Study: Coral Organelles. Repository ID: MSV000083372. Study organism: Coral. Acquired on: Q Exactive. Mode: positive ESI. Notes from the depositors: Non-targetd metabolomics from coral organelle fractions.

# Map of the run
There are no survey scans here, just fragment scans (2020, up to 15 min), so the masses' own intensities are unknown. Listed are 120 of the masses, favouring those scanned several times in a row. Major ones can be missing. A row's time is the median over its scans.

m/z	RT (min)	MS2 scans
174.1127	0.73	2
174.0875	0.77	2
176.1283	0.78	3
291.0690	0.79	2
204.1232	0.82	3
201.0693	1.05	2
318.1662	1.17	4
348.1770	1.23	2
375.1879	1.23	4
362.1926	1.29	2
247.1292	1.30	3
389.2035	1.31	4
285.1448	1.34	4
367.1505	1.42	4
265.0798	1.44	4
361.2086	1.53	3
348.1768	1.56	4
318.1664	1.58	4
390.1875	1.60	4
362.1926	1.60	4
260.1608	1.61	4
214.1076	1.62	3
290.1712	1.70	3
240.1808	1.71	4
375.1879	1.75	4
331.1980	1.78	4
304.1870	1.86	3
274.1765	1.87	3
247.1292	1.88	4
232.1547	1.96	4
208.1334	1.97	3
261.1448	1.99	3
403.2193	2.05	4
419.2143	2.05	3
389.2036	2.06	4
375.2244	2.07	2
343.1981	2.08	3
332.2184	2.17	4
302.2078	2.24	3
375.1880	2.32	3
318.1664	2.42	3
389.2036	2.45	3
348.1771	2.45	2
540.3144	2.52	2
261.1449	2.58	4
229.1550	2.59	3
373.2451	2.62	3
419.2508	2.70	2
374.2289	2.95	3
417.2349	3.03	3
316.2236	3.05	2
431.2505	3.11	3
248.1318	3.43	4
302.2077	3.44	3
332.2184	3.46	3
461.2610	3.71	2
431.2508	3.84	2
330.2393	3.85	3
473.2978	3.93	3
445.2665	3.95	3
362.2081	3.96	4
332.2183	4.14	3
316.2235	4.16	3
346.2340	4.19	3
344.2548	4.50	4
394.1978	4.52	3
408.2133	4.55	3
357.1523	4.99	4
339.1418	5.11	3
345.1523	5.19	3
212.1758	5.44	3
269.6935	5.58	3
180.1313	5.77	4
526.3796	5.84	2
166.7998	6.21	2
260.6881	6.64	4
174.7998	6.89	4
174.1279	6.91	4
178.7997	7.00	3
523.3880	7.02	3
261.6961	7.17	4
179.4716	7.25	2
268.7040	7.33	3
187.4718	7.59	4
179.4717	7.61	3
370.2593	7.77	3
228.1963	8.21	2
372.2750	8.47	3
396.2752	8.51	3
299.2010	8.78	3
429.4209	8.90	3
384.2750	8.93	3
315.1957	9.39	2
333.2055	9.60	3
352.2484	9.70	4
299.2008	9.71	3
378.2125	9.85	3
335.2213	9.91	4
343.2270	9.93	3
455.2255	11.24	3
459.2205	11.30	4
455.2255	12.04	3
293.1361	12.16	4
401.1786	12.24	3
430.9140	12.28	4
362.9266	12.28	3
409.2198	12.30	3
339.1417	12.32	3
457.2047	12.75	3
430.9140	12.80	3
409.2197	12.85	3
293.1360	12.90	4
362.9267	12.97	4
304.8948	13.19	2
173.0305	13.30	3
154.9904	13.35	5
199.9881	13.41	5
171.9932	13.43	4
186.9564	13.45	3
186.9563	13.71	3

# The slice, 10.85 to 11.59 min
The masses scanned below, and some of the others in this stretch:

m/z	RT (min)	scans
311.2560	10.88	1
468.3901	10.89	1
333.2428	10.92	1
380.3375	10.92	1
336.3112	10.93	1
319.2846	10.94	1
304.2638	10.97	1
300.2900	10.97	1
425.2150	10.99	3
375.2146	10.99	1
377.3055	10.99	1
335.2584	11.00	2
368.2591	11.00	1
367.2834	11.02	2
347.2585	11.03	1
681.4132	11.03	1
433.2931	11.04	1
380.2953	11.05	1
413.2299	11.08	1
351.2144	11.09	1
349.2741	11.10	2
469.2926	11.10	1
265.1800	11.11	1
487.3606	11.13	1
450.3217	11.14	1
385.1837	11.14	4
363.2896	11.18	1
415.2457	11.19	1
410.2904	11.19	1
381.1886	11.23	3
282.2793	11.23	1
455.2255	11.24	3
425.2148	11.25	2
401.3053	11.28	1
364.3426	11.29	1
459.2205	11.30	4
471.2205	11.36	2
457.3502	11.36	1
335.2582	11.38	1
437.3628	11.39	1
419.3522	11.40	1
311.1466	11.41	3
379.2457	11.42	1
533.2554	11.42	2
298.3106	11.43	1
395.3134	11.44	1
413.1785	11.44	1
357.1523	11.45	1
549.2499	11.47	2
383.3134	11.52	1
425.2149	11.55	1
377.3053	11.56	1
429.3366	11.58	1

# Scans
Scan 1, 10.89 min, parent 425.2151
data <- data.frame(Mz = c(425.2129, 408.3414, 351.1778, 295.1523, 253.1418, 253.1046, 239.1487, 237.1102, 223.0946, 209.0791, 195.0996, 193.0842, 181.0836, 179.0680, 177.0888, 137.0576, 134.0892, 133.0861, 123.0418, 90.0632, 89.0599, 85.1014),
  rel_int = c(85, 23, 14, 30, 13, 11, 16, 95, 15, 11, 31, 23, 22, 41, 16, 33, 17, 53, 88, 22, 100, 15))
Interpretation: Likely formula C20H34O8 ([M+Na]+, ion C20H34NaO8+).
Fragment ions: 85.1014 = C6H13+; 89.0599 = C4H9O2+; 123.0418 = C5H8NaO2+; 133.0861 = C6H13O3+; 137.0576 = C6H10NaO2+; 177.0888 = C9H14NaO2+; 179.0680 = C8H12NaO3+; 181.0836 = C8H14NaO3+; 193.0842 = C9H14NaO3+; 195.0996 = C9H16NaO3+; 209.0791 = C9H14NaO4+; 223.0946 = C10H16NaO4+; 237.1102 = C11H18NaO4+; 239.1487 = C10H23O6+; 253.1046 = C11H18NaO5+; 253.1418 = C12H22NaO4+; 295.1523 = C14H24NaO5+; 351.1778 = C17H28NaO6+ loss of C3H6O2; 425.2129 = precursor

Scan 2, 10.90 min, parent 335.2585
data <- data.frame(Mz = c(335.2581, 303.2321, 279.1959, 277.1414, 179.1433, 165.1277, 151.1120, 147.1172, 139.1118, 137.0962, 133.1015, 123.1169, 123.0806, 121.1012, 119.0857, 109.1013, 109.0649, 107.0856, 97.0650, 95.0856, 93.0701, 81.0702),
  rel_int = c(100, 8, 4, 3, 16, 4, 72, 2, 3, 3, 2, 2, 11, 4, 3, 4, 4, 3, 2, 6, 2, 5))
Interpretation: Likely formula C21H34O3 ([M+H]+, ion C21H35O3+).
Ranked candidates for C21H34O3 [M+H]+: CCCc1oc(C=CCCCCCCCCC(=O)OC)c(C)c1C (in silico), p=0.16; COC(=O)CC(C)CCC1(C)C2=C(CCC1C)C(C)(C)C(=O)CC2, p=0.03; something else, p=0.81
Fragment ions: 81.0702 = C6H9+; 95.0856 = C7H11+; 109.0649 = C7H9O+; 109.1013 = C8H13+; 119.0857 = C9H11+; 121.1012 = C9H13+; 123.0806 = C8H11O+; 137.0962 = C9H13O+; 139.1118 = C9H15O+; 151.1120 = C10H15O+; 165.1277 = C11H17O+; 179.1433 = C12H19O+; 279.1959 = C17H27O3+ loss of C4H8; 303.2321 = C20H31O2+ loss of CH4O; 335.2581 = precursor

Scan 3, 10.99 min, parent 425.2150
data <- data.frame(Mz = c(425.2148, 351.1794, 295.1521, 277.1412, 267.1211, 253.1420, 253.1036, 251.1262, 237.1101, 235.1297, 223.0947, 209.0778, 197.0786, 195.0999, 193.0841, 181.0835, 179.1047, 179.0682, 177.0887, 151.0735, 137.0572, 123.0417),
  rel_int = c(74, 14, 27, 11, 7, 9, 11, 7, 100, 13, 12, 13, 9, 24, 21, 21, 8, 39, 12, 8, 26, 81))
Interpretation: Likely formula C20H34O8 ([M+Na]+, ion C20H34NaO8+).
Fragment ions: 123.0417 = C5H8NaO2+; 137.0572 = C6H10NaO2+; 151.0735 = C7H12NaO2+; 177.0887 = C9H14NaO2+; 179.0682 = C8H12NaO3+; 179.1047 = C9H16NaO2+; 181.0835 = C8H14NaO3+; 193.0841 = C9H14NaO3+; 195.0999 = C9H16NaO3+; 197.0786 = C8H14NaO4+; 209.0778 = C9H14NaO4+; 223.0947 = C10H16NaO4+; 235.1297 = C12H20NaO3+; 237.1101 = C11H18NaO4+; 251.1262 = C12H20NaO4+; 253.1420 = C12H22NaO4+; 267.1211 = C12H20NaO5+; 277.1412 = C14H22NaO4+; 295.1521 = C14H24NaO5+; 425.2148 = precursor

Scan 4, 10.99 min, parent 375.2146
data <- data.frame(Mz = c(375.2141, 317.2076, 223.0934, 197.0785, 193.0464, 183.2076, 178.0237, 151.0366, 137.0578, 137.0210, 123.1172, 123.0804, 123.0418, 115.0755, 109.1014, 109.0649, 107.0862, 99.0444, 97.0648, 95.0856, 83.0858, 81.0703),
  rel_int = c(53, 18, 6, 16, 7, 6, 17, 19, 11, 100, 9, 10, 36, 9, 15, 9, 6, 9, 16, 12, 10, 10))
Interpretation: Likely formula C20H32O5 ([M+Na]+, ion C20H32NaO5+).
Fragment ions: 81.0703 = C6H9+; 83.0858 = C6H11+; 95.0856 = C7H11+; 97.0648 = C6H9O+; 99.0444 = C5H7O2+; 107.0862 = C8H11+; 109.0649 = C7H9O+; 109.1014 = C8H13+; 115.0755 = C6H11O2+; 123.0418 = C5H8NaO2+; 123.0804 = C8H11O+; 123.1172 = C9H15+; 137.0210 = C5H6NaO3+; 137.0578 = C6H10NaO2+; 151.0366 = C6H8NaO3+; 178.0237 = C7H7NaO4+•; 193.0464 = C8H10NaO4+; 197.0785 = C8H14NaO4+; 223.0934 = C10H16NaO4+; 375.2141 = precursor

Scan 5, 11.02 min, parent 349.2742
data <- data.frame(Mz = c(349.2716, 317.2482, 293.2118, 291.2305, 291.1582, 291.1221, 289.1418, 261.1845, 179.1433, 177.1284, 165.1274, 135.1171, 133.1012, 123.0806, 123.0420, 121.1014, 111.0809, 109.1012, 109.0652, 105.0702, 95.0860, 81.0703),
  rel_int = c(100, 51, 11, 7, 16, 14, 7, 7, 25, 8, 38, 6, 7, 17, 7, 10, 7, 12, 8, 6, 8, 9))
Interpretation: Ion formula C22H37O3+; adduct and structure open.
Fragment ions: 81.0703 = C6H9+; 95.0860 = C7H11+; 105.0702 = C8H9+; 109.0652 = C7H9O+; 109.1012 = C8H13+; 111.0809 = C7H11O+; 121.1014 = C9H13+; 123.0806 = C8H11O+; 133.1012 = C10H13+; 135.1171 = C10H15+; 165.1274 = C11H17O+; 177.1284 = C12H17O+; 179.1433 = C12H19O+; 261.1845 = C17H25O2+ loss of C5H12O; 293.2118 = C18H29O3+ loss of C4H8; 317.2482 = C21H33O2+ loss of CH4O; 349.2716 = precursor

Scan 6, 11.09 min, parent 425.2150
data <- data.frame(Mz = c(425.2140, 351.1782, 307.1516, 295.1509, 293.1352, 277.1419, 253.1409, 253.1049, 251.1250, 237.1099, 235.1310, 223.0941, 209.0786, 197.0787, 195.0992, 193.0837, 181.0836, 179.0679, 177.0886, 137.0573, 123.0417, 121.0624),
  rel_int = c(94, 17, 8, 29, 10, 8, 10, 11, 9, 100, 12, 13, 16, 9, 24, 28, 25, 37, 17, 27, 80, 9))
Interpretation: Likely formula C20H34O8 ([M+Na]+, ion C20H34NaO8+).
Fragment ions: 121.0624 = C6H10NaO+; 123.0417 = C5H8NaO2+; 137.0573 = C6H10NaO2+; 177.0886 = C9H14NaO2+; 179.0679 = C8H12NaO3+; 181.0836 = C8H14NaO3+; 193.0837 = C9H14NaO3+; 195.0992 = C9H16NaO3+; 197.0787 = C8H14NaO4+; 209.0786 = C9H14NaO4+; 223.0941 = C10H16NaO4+; 235.1310 = C12H20NaO3+; 237.1099 = C11H18NaO4+; 251.1250 = C12H20NaO4+; 253.1049 = C11H18NaO5+; 253.1409 = C12H22NaO4+; 277.1419 = C14H22NaO4+; 295.1509 = C14H24NaO5+; 307.1516 = C15H24NaO5+; 351.1782 = C17H28NaO6+ loss of C3H6O2; 425.2140 = precursor

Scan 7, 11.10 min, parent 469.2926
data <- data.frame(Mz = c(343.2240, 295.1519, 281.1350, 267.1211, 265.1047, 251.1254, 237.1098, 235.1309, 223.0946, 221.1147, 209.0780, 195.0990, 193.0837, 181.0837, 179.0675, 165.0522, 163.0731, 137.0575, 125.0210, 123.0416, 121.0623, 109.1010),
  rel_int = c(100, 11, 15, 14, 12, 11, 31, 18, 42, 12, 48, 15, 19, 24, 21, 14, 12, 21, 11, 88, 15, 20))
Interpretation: By mass alone: 109.1010 C8H13+.

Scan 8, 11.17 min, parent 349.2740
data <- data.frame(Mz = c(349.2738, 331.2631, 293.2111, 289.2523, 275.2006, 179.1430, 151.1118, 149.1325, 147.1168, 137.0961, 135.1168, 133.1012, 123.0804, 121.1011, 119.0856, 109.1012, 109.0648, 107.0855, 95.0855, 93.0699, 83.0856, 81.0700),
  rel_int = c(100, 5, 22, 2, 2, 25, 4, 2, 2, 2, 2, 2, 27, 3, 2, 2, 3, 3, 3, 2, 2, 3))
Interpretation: Likely formula C22H36O3 ([M+H]+, ion C22H37O3+).
Ranked candidates for C22H36O3 [M+H]+: 12,15-Epoxy-13,14-dimethyleicosa-10,12,14-trienoic acid, CCCCCc1oc(C=CCCCCCCCCC(=O)O)c(C)c1C, p=0.25; something else, p=0.75
Fragment ions: 81.0700 = C6H9+; 83.0856 = C6H11+; 93.0699 = C7H9+; 95.0855 = C7H11+; 107.0855 = C8H11+; 109.0648 = C7H9O+; 109.1012 = C8H13+; 119.0856 = C9H11+; 121.1011 = C9H13+; 123.0804 = C8H11O+; 133.1012 = C10H13+; 135.1168 = C10H15+; 137.0961 = C9H13O+; 147.1168 = C11H15+; 149.1325 = C11H17+; 151.1118 = C10H15O+; 179.1430 = C12H19O+; 275.2006 = C18H27O2+ loss of C4H10O; 289.2523 = C20H33O+ loss of C2H4O2; 293.2111 = C18H29O3+ loss of C4H8; 331.2631 = C22H35O2+ loss of H2O; 349.2738 = precursor

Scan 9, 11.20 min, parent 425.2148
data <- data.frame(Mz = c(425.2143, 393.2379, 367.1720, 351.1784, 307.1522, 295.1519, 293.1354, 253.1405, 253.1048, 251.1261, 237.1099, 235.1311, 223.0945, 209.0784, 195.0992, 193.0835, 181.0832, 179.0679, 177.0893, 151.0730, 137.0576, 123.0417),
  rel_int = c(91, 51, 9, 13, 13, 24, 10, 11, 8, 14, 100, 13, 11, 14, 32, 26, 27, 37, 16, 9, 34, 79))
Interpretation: Likely formula C20H34O8 ([M+Na]+, ion C20H34NaO8+).
Fragment ions: 123.0417 = C5H8NaO2+; 137.0576 = C6H10NaO2+; 151.0730 = C7H12NaO2+; 177.0893 = C9H14NaO2+; 179.0679 = C8H12NaO3+; 181.0832 = C8H14NaO3+; 193.0835 = C9H14NaO3+; 195.0992 = C9H16NaO3+; 209.0784 = C9H14NaO4+; 223.0945 = C10H16NaO4+; 235.1311 = C12H20NaO3+; 237.1099 = C11H18NaO4+; 251.1261 = C12H20NaO4+; 253.1048 = C11H18NaO5+; 253.1405 = C12H22NaO4+; 293.1354 = C14H22NaO5+; 295.1519 = C14H24NaO5+; 307.1522 = C15H24NaO5+; 351.1784 = C17H28NaO6+ loss of C3H6O2; 367.1720 = C17H28NaO7+ loss of C3H6O; 425.2143 = precursor

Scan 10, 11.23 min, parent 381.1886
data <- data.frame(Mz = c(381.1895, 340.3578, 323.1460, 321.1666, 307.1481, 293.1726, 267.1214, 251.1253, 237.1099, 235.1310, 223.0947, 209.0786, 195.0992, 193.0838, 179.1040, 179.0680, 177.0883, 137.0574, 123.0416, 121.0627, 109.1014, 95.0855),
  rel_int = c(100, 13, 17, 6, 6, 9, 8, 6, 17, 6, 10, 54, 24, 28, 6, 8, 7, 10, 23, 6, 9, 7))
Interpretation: Likely formula C18H30O7 ([M+Na]+, ion C18H30NaO7+).
Fragment ions: 95.0855 = C7H11+; 109.1014 = C8H13+; 121.0627 = C6H10NaO+; 123.0416 = C5H8NaO2+; 137.0574 = C6H10NaO2+; 177.0883 = C9H14NaO2+; 179.0680 = C8H12NaO3+; 179.1040 = C9H16NaO2+; 193.0838 = C9H14NaO3+; 195.0992 = C9H16NaO3+; 209.0786 = C9H14NaO4+; 223.0947 = C10H16NaO4+; 235.1310 = C12H20NaO3+; 237.1099 = C11H18NaO4+; 251.1253 = C12H20NaO4+; 267.1214 = C12H20NaO5+; 293.1726 = C15H26NaO4+ loss of C3H4O3; 321.1666 = C16H26NaO5+ loss of C2H4O2; 323.1460 = C15H24NaO6+ loss of C3H6O; 381.1895 = precursor

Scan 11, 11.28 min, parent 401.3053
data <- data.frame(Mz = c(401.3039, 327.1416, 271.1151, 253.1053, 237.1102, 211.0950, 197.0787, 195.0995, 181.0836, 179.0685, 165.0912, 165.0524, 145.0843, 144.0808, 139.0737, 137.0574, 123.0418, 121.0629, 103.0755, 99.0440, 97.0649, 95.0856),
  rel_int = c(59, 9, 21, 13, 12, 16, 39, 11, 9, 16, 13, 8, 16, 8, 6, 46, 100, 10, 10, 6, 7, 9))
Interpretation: Tentative composition C26H41O3+. The call may need more than this one scan. Some main peaks are unassigned, so the spectrum may be mixed.

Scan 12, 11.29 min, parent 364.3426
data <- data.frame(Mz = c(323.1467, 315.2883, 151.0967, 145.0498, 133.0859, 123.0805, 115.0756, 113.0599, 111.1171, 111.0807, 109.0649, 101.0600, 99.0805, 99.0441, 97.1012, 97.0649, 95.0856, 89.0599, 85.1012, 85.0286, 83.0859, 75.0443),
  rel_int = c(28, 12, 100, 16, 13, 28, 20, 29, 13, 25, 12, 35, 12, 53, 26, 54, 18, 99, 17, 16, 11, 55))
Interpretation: [M+NH4]+ of C20H42O4; a weak lead is 2-[2-(2-tetradecoxyethoxy)ethoxy]ethanol, CCCCCCCCCCCCCCOCCOCCOCCO or something close to it. This scan alone may not settle the call.
Ranked candidates for C20H42O4 [M+NH4]+: 2-[2-(2-tetradecoxyethoxy)ethoxy]ethanol, CCCCCCCCCCCCCCOCCOCCOCCO, p=0.30; something else, p=0.70
Fragment ions: 75.0443 = C3H7O2+; 83.0859 = C6H11+; 85.0286 = C4H5O2+; 85.1012 = C6H13+; 95.0856 = C7H11+; 97.0649 = C6H9O+; 97.1012 = C7H13+; 99.0441 = C5H7O2+; 99.0805 = C6H11O+; 101.0600 = C5H9O2+; 109.0649 = C7H9O+; 111.0807 = C7H11O+; 111.1171 = C8H15+; 113.0599 = C6H9O2+; 115.0756 = C6H11O2+; 123.0805 = C8H11O+; 151.0967 = C6H15O4+

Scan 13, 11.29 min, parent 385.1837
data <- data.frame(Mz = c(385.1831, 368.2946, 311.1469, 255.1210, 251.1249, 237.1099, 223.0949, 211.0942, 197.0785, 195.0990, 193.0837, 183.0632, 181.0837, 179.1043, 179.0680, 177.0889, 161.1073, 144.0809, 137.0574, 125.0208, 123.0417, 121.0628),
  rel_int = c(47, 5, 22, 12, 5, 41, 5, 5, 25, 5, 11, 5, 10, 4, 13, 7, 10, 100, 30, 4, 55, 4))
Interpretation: Likely formula C17H30O8 ([M+Na]+, ion C17H30NaO8+).
Fragment ions: 121.0628 = C6H10NaO+; 123.0417 = C5H8NaO2+; 125.0208 = C4H6NaO3+; 137.0574 = C6H10NaO2+; 177.0889 = C9H14NaO2+; 179.0680 = C8H12NaO3+; 179.1043 = C9H16NaO2+; 181.0837 = C8H14NaO3+; 183.0632 = C7H12NaO4+; 193.0837 = C9H14NaO3+; 195.0990 = C9H16NaO3+; 197.0785 = C8H14NaO4+; 211.0942 = C9H16NaO4+; 223.0949 = C10H16NaO4+; 237.1099 = C11H18NaO4+; 251.1249 = C12H20NaO4+; 255.1210 = C11H20NaO5+; 311.1469 = C14H24NaO6+ loss of C3H6O2; 385.1831 = precursor

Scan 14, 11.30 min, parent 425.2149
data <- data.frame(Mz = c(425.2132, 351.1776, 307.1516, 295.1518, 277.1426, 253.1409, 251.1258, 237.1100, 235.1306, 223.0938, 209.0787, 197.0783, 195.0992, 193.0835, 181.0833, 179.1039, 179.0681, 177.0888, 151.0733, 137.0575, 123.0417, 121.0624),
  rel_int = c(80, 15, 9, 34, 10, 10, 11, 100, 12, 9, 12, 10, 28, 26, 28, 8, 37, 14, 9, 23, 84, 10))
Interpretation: Likely formula C20H34O8 ([M+Na]+, ion C20H34NaO8+).
Fragment ions: 121.0624 = C6H10NaO+; 123.0417 = C5H8NaO2+; 137.0575 = C6H10NaO2+; 151.0733 = C7H12NaO2+; 177.0888 = C9H14NaO2+; 179.0681 = C8H12NaO3+; 179.1039 = C9H16NaO2+; 181.0833 = C8H14NaO3+; 193.0835 = C9H14NaO3+; 195.0992 = C9H16NaO3+; 197.0783 = C8H14NaO4+; 209.0787 = C9H14NaO4+; 223.0938 = C10H16NaO4+; 235.1306 = C12H20NaO3+; 237.1100 = C11H18NaO4+; 251.1258 = C12H20NaO4+; 253.1409 = C12H22NaO4+; 295.1518 = C14H24NaO5+; 307.1516 = C15H24NaO5+; 351.1776 = C17H28NaO6+ loss of C3H6O2; 425.2132 = precursor

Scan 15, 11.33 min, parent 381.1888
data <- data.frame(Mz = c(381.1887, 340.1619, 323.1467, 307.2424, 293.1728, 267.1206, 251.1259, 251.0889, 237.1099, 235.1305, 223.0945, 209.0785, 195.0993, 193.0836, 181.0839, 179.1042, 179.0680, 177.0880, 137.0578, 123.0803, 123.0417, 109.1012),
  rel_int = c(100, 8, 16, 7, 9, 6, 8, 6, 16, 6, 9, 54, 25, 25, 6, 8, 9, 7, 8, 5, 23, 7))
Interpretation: Likely formula C18H30O7 ([M+Na]+, ion C18H30NaO7+).
Fragment ions: 109.1012 = C8H13+; 123.0417 = C5H8NaO2+; 123.0803 = C8H11O+; 137.0578 = C6H10NaO2+; 177.0880 = C9H14NaO2+; 179.0680 = C8H12NaO3+; 179.1042 = C9H16NaO2+; 181.0839 = C8H14NaO3+; 193.0836 = C9H14NaO3+; 195.0993 = C9H16NaO3+; 209.0785 = C9H14NaO4+; 223.0945 = C10H16NaO4+; 235.1305 = C12H20NaO3+; 237.1099 = C11H18NaO4+; 251.0889 = C11H16NaO5+; 251.1259 = C12H20NaO4+; 267.1206 = C12H20NaO5+; 293.1728 = C15H26NaO4+ loss of C3H4O3; 323.1467 = C15H24NaO6+ loss of C3H6O; 381.1887 = precursor

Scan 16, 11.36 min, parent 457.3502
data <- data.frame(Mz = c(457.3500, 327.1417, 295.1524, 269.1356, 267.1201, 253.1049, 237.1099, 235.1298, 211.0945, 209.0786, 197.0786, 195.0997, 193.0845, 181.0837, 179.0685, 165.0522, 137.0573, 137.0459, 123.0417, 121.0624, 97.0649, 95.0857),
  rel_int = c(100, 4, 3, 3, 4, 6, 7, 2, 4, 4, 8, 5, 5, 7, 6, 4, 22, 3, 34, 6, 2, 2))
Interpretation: Likely formula C24H50O6 ([M+Na]+, ion C24H50NaO6+). Class: Organooxygen compounds. This ion alone may not settle the call.
Fragment ions: 95.0857 = C7H11+; 97.0649 = C6H9O+; 457.3500 = precursor

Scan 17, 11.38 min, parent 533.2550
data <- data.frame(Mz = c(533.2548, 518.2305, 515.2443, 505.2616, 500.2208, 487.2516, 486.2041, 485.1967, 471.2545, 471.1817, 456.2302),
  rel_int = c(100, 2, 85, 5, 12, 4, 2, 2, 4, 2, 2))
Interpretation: Likely formula C33H32N4O3 ([M+H]+, ion C33H33N4O3+). Class: Tetrapyrroles and derivatives.
Fragment ions: 471.2545 = C32H31N4+ loss of CH2O3; 500.2208 = C32H28N4O2+•; 505.2616 = C32H33N4O2+ loss of CO; 515.2443 = C33H31N4O2+ loss of H2O; 533.2548 = precursor

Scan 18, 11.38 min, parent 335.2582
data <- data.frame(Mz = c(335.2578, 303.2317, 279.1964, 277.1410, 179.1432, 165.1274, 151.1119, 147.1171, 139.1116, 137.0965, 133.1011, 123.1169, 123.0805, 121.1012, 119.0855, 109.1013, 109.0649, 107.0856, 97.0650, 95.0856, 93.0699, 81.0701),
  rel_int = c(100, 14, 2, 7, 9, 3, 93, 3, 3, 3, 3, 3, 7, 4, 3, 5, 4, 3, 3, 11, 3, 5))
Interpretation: Likely formula C21H34O3 ([M+H]+, ion C21H35O3+).
Ranked candidates for C21H34O3 [M+H]+: CCCc1oc(C=CCCCCCCCCC(=O)OC)c(C)c1C (in silico), p=0.16; COC(=O)CC(C)CCC1(C)C2=C(CCC1C)C(C)(C)C(=O)CC2, p=0.03; something else, p=0.81
Fragment ions: 81.0701 = C6H9+; 95.0856 = C7H11+; 109.0649 = C7H9O+; 109.1013 = C8H13+; 121.1012 = C9H13+; 123.0805 = C8H11O+; 151.1119 = C10H15O+; 179.1432 = C12H19O+; 303.2317 = C20H31O2+ loss of CH4O; 335.2578 = precursor

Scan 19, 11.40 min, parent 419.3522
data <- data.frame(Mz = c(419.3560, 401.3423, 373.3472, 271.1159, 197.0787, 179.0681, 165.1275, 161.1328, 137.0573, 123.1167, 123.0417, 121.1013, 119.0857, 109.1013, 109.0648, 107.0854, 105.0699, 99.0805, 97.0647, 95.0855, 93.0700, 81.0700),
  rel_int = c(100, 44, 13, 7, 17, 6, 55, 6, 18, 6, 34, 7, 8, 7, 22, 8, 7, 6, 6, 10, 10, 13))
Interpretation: Precursor loses H2O to 401.3423, CH2O2 to 373.3472. By mass alone: 165.1275 C11H17O+, 161.1328 C12H17+, 123.1167 C9H15+, 121.1013 C9H13+, 119.0857 C9H11+, 109.1013 C8H13+, 109.0648 C7H9O+, 107.0854 C8H11+, 105.0699 C8H9+, 99.0805 C6H11O+, 97.0647 C6H9O+, 95.0855 C7H11+, 93.0700 C7H9+, 81.0700 C6H9+.

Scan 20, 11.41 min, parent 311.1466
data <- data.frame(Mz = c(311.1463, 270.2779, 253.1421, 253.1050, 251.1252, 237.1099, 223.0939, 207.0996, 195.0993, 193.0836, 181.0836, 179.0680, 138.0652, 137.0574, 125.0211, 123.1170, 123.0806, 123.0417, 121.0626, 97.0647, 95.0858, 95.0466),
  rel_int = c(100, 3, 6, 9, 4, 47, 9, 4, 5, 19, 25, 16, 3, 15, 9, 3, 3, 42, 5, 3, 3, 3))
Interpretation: Likely formula C14H24O6 ([M+Na]+, ion C14H24NaO6+).
Fragment ions: 95.0466 = C4H8NaO+; 95.0858 = C7H11+; 97.0647 = C6H9O+; 121.0626 = C6H10NaO+; 123.0417 = C5H8NaO2+; 123.0806 = C8H11O+; 123.1170 = C9H15+; 125.0211 = C4H6NaO3+; 137.0574 = C6H10NaO2+; 179.0680 = C8H12NaO3+; 181.0836 = C8H14NaO3+; 193.0836 = C9H14NaO3+; 195.0993 = C9H16NaO3+; 207.0996 = C10H16NaO3+; 223.0939 = C10H16NaO4+ loss of C4H8O2; 237.1099 = C11H18NaO4+ loss of C3H6O2; 251.1252 = C12H20NaO4+ loss of C2H4O2; 253.1050 = C11H18NaO5+ loss of C3H6O; 253.1421 = C12H22NaO4+ loss of C2H2O2; 311.1463 = precursor

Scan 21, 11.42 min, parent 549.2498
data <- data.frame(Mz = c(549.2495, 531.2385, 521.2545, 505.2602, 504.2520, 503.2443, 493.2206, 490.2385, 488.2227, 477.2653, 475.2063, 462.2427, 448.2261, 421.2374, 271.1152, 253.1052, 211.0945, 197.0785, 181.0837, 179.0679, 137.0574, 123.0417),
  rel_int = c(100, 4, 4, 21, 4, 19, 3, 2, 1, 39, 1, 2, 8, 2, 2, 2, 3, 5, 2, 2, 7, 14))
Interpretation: Likely formula C33H32N4O4 ([M+H]+, ion C33H33N4O4+). Class: Tetrapyrroles and derivatives.
Ranked candidates for C33H32N4O4 [M+H]+: C=Cc1c(C)c2cc3nc4c5c6nc(cc7[nH]c(cc1[nH]2)c(C)c7CC)C(C)=C6C(=O)OC5(O)C(=O)CCC4C3C, p=0.35; C=CC1=C(C)c2cc3[nH]c(c4c5[nH]c(cc6nc(cc1n2)C(C)=C6CC)c(C)c5C(=O)OC4=O)C(CCC=O)C3C (in silico), p=0.04; something else, p=0.61
Fragment ions: 448.2261 = C29H28N4O+•; 462.2427 = C32H32NO2+ loss of CHN3O2; 477.2653 = C31H33N4O+ loss of C2O3; 503.2443 = C32H31N4O2+ loss of CH2O2; 505.2602 = C32H33N4O2+ loss of CO2; 521.2545 = C32H33N4O3+ loss of CO; 531.2385 = C33H31N4O3+ loss of H2O; 549.2495 = precursor

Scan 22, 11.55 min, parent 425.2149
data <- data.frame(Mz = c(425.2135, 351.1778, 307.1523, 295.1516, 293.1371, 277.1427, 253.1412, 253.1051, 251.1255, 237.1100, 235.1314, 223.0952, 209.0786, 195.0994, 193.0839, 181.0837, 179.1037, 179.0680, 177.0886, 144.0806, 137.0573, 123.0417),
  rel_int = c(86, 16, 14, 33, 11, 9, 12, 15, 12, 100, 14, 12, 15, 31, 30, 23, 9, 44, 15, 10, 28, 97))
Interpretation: Likely formula C20H34O8 ([M+Na]+, ion C20H34NaO8+).
Fragment ions: 123.0417 = C5H8NaO2+; 137.0573 = C6H10NaO2+; 177.0886 = C9H14NaO2+; 179.0680 = C8H12NaO3+; 179.1037 = C9H16NaO2+; 181.0837 = C8H14NaO3+; 193.0839 = C9H14NaO3+; 195.0994 = C9H16NaO3+; 209.0786 = C9H14NaO4+; 223.0952 = C10H16NaO4+; 235.1314 = C12H20NaO3+; 237.1100 = C11H18NaO4+; 251.1255 = C12H20NaO4+; 253.1051 = C11H18NaO5+; 253.1412 = C12H22NaO4+; 293.1371 = C14H22NaO5+; 295.1516 = C14H24NaO5+; 307.1523 = C15H24NaO5+; 351.1778 = C17H28NaO6+ loss of C3H6O2; 425.2135 = precursor

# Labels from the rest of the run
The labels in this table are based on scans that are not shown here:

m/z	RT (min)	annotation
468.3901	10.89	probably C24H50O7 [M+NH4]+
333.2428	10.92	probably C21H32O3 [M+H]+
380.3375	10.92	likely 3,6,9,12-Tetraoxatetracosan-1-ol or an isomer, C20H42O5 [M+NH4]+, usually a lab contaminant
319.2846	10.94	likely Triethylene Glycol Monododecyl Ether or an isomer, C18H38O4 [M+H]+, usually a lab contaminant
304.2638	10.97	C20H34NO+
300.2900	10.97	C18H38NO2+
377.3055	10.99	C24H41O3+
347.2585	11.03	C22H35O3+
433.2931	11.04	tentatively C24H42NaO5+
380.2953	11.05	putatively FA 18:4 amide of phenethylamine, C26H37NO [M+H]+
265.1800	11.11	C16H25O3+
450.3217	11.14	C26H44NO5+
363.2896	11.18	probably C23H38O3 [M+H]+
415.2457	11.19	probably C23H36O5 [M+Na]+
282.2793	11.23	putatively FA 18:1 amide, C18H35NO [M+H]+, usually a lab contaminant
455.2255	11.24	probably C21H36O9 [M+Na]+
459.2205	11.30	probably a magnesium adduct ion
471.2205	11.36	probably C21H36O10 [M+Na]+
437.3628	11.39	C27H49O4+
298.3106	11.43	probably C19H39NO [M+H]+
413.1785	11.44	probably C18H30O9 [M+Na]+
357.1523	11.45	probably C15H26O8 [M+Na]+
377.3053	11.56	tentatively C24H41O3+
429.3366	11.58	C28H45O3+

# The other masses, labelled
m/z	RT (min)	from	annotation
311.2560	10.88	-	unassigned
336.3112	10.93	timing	probably [M+NH4]+ of the molecule that gives 319.2846 (likely Triethylene Glycol Monododecyl Ether or an isomer), usually a lab contaminant
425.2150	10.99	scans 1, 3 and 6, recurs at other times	probably C20H34O8 [M+Na]+ (perhaps background, or a peak's tail)
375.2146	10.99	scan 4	probably C20H32O5 [M+Na]+
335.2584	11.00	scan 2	probably C21H34O3 [M+H]+
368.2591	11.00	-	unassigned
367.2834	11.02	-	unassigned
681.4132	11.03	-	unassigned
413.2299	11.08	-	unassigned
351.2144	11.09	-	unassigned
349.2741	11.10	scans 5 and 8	probably C22H36O3 [M+H]+
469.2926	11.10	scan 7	unassigned
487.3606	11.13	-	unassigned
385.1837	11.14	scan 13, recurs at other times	probably C17H30O8 [M+Na]+ (perhaps background, or a peak's tail)
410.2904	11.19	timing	probably [M+NH4]+ of the molecule that gives 415.2457 (C23H36O5)
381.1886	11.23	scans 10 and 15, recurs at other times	probably C18H30O7 [M+Na]+ (perhaps background, or a peak's tail)
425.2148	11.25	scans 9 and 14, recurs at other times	probably C20H34O8 [M+Na]+ (perhaps background, or a peak's tail)
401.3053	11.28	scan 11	tentatively C26H41O3+ (the spectrum may be mixed)
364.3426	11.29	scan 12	tentatively 2-[2-(2-tetradecoxyethoxy)ethoxy]ethanol or an isomer, C20H42O4 [M+NH4]+, usually a lab contaminant
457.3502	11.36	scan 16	probably C24H50O6 [M+Na]+
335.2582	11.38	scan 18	probably C21H34O3 [M+H]+
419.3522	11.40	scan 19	unassigned
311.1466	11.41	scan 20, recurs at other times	probably C14H24O6 [M+Na]+ (perhaps background, or a peak's tail)
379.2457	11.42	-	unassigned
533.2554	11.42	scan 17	probably C33H32N4O3 [M+H]+
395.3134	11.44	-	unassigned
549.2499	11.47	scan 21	probably C33H32N4O4 [M+H]+
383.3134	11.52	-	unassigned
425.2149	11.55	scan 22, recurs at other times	probably C20H34O8 [M+Na]+ (perhaps background, or a peak's tail)

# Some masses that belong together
- At 10.94 min, 2 masses probably come from one molecule, likely Triethylene Glycol Monododecyl Ether or an isomer (C18H38O4), usually a lab contaminant: 319.2846 [M+H]+ and 336.3112 [M+NH4]+.
- At 11.19 min, 2 masses probably come from one molecule, C23H36O5: 415.2457 [M+Na]+ and 410.2904 [M+NH4]+.